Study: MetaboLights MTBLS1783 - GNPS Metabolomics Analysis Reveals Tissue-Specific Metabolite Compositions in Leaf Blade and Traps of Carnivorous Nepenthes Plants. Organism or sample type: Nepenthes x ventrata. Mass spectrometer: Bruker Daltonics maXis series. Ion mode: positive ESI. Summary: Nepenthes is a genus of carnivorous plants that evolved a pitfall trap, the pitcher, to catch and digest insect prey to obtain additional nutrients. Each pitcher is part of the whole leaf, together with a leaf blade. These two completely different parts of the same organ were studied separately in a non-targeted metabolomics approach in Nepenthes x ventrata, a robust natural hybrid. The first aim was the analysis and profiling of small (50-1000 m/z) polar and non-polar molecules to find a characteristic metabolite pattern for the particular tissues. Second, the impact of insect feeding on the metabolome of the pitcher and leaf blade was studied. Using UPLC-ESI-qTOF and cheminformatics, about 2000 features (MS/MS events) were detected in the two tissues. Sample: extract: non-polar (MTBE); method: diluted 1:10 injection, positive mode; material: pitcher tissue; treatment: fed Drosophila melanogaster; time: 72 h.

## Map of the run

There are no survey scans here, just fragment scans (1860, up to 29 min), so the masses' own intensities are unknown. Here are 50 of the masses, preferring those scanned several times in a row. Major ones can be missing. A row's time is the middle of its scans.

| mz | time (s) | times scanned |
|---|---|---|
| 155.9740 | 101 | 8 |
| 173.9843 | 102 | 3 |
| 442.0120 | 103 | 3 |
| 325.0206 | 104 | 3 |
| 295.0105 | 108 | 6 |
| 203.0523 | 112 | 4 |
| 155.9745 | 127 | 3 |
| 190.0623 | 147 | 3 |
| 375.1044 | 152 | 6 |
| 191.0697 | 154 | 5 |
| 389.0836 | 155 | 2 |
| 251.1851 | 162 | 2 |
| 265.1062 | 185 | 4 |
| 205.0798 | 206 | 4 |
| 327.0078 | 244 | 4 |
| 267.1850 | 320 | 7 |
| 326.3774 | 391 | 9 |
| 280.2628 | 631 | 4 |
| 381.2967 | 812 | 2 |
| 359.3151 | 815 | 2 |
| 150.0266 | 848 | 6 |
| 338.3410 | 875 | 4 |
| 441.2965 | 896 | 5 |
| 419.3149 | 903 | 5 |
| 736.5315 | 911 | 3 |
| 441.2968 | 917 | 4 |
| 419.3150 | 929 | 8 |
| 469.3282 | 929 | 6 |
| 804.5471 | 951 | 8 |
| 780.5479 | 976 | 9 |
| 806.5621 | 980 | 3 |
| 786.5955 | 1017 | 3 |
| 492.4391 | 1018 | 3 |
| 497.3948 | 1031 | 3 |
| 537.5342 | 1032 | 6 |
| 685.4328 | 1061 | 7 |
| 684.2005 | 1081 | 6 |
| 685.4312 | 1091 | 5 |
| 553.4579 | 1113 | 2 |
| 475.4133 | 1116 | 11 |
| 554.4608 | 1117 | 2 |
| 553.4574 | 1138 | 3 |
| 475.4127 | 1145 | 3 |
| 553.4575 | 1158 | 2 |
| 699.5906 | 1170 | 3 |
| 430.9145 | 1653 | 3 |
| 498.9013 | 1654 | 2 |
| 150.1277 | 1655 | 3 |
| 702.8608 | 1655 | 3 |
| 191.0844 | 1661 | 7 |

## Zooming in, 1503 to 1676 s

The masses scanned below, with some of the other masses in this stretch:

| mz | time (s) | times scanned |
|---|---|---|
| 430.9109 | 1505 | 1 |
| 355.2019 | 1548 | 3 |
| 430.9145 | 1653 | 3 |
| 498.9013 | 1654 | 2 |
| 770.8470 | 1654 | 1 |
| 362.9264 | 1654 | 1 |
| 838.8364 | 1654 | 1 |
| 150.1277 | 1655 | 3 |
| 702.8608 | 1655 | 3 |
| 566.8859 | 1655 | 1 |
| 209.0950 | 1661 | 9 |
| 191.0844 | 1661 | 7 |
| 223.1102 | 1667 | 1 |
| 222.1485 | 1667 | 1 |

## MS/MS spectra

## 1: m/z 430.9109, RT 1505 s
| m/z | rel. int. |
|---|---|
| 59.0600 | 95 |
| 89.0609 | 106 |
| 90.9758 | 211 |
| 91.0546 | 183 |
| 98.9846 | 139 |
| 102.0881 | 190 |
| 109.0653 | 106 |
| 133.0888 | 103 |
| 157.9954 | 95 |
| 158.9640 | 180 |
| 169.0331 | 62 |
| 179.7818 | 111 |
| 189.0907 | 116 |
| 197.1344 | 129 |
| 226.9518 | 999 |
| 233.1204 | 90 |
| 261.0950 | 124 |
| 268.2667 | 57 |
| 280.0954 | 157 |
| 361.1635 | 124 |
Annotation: Reads as salt cluster ion. This scan alone may not settle the call. (p = 0.76)

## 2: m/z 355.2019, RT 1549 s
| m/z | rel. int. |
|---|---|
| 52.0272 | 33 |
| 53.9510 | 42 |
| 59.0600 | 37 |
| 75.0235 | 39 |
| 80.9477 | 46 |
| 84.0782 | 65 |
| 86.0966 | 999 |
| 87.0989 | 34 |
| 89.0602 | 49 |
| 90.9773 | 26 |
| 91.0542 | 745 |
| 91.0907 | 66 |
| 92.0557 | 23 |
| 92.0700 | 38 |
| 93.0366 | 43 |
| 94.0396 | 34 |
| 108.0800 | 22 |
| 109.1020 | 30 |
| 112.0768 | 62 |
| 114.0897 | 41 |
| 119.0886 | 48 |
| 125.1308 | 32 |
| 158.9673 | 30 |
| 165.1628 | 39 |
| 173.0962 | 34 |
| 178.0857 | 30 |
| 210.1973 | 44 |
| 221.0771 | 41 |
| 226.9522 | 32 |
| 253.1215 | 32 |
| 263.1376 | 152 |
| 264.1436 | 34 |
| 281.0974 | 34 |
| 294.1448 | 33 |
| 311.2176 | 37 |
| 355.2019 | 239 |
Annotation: Fragments with one fitting formula: 91.0542 C7H7+, 86.0966 C5H12N+. Possible markers: 91.0542 (benzyl or tropylium), 86.0966 (leucine or isoleucine immonium).

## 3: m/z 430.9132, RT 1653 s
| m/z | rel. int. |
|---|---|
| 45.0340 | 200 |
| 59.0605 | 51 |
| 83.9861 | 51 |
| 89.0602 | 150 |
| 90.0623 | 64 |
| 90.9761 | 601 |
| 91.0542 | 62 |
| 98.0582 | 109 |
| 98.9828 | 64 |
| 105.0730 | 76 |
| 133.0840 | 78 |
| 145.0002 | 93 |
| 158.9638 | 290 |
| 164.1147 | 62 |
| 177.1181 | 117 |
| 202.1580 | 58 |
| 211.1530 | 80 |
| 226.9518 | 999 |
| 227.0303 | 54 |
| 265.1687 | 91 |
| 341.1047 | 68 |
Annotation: Reads as salt cluster ion. (p = 0.80)

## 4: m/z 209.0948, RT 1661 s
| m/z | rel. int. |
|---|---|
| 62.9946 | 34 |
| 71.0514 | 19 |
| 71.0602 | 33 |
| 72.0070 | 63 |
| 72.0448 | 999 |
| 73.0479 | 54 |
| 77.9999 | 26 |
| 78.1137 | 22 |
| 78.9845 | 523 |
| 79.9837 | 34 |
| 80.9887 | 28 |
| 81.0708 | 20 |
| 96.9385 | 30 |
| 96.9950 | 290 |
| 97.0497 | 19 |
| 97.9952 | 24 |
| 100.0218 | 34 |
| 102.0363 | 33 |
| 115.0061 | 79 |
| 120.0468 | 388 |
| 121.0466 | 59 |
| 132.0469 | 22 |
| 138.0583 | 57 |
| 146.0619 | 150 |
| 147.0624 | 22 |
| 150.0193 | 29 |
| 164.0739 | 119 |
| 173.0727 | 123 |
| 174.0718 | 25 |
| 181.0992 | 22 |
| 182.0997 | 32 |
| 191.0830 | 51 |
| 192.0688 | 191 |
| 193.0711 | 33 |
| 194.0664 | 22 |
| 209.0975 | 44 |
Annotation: Likely formula C7H16N2O3S ([M+H]+, ion C7H17N2O3S+). (p = 0.94).
Peak formulas, by exact mass: 72.0070: C2H2NO2+ | 72.0448: C3H6NO+ | 78.9845: CH3O2S+ | 96.9950: CH5O3S+ | 120.0468: C4H10NOS+ (C3H7NO2 lost) | 138.0583: C4H12NO2S+ (C3H5NO lost) | 146.0619: C6H12NOS+ (CH5NO2 lost) | 164.0739: C6H14NO2S+ (CH3NO lost) | 173.0727: C7H13N2OS+ (2 H2O lost) | 192.0688: C7H14NO3S+ (NH3 lost) | 209.0975: precursor

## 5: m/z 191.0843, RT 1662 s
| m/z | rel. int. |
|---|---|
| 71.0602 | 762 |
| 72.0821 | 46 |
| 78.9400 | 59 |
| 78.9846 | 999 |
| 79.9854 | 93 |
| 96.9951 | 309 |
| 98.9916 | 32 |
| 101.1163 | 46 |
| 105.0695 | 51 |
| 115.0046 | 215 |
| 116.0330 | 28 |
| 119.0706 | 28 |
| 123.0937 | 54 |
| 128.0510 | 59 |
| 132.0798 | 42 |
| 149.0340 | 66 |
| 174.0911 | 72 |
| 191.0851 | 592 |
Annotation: Composition C7H15N2O2S+; not identified further. Another ion of the same compound would help confirm this. (p = 0.96).
Peak formulas, by exact mass: 71.0602: C3H7N2+ | 78.9846: CH3O2S+ | 191.0851: precursor

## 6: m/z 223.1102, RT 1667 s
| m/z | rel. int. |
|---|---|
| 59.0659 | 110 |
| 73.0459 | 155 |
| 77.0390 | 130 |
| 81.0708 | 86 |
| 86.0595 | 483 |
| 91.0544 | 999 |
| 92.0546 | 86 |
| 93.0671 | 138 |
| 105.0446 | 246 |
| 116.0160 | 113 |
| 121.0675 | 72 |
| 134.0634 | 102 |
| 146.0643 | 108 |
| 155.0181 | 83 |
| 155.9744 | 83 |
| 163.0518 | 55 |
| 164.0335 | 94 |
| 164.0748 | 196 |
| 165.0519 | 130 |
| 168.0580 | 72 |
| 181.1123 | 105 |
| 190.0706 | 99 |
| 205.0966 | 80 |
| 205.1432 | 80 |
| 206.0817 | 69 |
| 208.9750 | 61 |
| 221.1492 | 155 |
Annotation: Ranked ion formulas (unconfirmed): C8H19N2O3S+, score 0.59. Top candidate: [M+H]+ of C8H18N2O3S. If C8H19N2O3S+: assigned product ions: 164.0748 C6H14NO2S+, 146.0643 C6H12NOS+, 134.0634 C5H12NOS+, 121.0675 C5H13OS+, 116.0160 C4H6NOS+, 105.0446 C6H5N2+, 91.0544 C7H7+, 86.0595 C4H8NO+, 81.0708 C6H9+, 77.0390 C6H5+.

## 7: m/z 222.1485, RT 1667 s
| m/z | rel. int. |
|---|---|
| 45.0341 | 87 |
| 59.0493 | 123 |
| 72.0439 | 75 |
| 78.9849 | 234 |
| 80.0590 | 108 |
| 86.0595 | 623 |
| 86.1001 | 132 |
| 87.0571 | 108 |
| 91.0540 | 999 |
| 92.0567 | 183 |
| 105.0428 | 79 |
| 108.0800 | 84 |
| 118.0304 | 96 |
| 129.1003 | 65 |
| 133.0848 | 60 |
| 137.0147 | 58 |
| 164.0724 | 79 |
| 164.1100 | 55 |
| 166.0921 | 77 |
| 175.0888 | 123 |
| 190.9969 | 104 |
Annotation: Composition C13H20NO2+; not identified further. (p = 0.94).
Peak formulas, by exact mass: 45.0341: C2H5O+ | 59.0493: C3H7O+ | 72.0439: C3H6NO+ | 86.0595: C4H8NO+ | 91.0540: C7H7+ | 108.0800: C7H10N+

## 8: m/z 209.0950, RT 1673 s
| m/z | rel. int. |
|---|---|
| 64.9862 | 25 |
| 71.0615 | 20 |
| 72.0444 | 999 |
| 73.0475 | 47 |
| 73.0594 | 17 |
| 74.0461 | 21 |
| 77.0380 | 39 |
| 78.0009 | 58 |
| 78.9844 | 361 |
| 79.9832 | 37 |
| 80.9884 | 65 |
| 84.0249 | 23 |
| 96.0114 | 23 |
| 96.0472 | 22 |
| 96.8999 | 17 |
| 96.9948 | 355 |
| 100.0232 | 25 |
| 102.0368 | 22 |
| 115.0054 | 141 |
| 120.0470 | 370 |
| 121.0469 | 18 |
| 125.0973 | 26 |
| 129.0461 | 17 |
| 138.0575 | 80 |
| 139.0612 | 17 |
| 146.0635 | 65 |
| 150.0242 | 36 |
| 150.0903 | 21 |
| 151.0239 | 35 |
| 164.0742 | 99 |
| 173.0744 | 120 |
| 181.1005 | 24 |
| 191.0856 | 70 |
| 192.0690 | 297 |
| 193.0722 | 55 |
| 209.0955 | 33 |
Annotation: Likely formula C7H16N2O3S ([M+H]+, ion C7H17N2O3S+). (p = 0.95).
Peak formulas, by exact mass: 72.0444: C3H6NO+ | 78.0009: CH4NOS+ | 78.9844: CH3O2S+ | 96.9948: CH5O3S+ | 120.0470: C4H10NOS+ (C3H7NO2 lost) | 138.0575: C4H12NO2S+ (C3H5NO lost) | 146.0635: C6H12NOS+ (CH5NO2 lost) | 164.0742: C6H14NO2S+ (CH3NO lost) | 173.0744: C7H13N2OS+ (2 H2O lost) | 191.0856: C7H15N2O2S+ (H2O lost) | 192.0690: C7H14NO3S+ (NH3 lost) | 209.0955: precursor

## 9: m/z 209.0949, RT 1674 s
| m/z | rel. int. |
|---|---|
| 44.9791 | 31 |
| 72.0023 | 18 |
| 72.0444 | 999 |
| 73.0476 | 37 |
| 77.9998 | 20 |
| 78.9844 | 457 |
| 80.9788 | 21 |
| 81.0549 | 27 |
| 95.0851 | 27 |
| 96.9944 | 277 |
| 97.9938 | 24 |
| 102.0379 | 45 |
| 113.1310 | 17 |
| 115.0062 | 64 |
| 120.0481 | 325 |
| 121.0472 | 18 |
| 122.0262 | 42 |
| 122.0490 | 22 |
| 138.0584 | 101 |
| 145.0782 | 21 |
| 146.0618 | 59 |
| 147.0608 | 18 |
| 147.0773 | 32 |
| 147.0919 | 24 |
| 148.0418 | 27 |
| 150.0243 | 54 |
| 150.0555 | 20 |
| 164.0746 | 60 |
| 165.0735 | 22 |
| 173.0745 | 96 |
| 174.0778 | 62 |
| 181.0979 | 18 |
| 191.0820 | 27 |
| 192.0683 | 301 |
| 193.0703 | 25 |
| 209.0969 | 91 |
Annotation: Likely formula C7H16N2O3S ([M+H]+, ion C7H17N2O3S+). (p = 0.94).
Peak formulas, by exact mass: 72.0444: C3H6NO+ | 78.9844: CH3O2S+ | 96.9944: CH5O3S+ | 102.0379: C4H8NS+ | 120.0481: C4H10NOS+ (C3H7NO2 lost) | 122.0262: C3H8NO2S+ (C4H9NO lost) | 138.0584: C4H12NO2S+ (C3H5NO lost) | 146.0618: C6H12NOS+ (CH5NO2 lost) | 164.0746: C6H14NO2S+ (CH3NO lost) | 173.0745: C7H13N2OS+ (2 H2O lost) | 192.0683: C7H14NO3S+ (NH3 lost) | 209.0969: precursor

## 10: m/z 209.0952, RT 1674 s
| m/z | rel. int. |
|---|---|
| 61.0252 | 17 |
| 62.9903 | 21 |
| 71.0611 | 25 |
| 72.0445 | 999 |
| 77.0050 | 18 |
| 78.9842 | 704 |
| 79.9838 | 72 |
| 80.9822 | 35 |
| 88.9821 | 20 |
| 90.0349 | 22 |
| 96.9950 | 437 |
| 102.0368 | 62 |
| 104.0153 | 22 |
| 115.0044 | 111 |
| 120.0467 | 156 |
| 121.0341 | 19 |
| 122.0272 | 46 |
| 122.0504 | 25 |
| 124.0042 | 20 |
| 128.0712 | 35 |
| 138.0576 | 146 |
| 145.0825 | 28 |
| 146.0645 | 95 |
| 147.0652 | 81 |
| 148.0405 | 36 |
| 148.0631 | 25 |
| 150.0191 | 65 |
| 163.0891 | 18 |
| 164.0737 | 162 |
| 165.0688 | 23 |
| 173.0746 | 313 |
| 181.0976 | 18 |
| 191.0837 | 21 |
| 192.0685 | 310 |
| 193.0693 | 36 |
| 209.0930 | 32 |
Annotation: Likely formula C7H16N2O3S ([M+H]+, ion C7H17N2O3S+). (p = 0.95).
Peak formulas, by exact mass: 72.0445: C3H6NO+ | 78.9842: CH3O2S+ | 96.9950: CH5O3S+ | 102.0368: C4H8NS+ | 120.0467: C4H10NOS+ (C3H7NO2 lost) | 122.0272: C3H8NO2S+ (C4H9NO lost) | 138.0576: C4H12NO2S+ (C3H5NO lost) | 164.0737: C6H14NO2S+ (CH3NO lost) | 173.0746: C7H13N2OS+ (2 H2O lost) | 192.0685: C7H14NO3S+ (NH3 lost) | 209.0930: precursor

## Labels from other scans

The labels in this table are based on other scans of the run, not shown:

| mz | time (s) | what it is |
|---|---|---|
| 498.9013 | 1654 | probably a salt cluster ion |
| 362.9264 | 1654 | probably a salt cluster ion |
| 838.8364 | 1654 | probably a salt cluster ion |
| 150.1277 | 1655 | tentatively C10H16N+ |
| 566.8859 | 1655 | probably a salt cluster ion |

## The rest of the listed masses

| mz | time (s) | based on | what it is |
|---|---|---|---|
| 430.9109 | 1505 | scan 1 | probably a salt cluster ion |
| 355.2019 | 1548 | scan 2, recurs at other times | no label (perhaps background, or a peak's tail) |
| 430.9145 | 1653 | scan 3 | probably a salt cluster ion |
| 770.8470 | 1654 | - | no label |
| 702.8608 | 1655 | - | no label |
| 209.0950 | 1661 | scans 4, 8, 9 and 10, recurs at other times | probably C7H16N2O3S [M+H]+ (perhaps background, or a peak's tail) |
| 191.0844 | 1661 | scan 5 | probably C7H15N2O2S+ |
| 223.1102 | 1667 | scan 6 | no label |
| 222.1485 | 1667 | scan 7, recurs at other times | C13H20NO2+ (perhaps background, or a peak's tail) |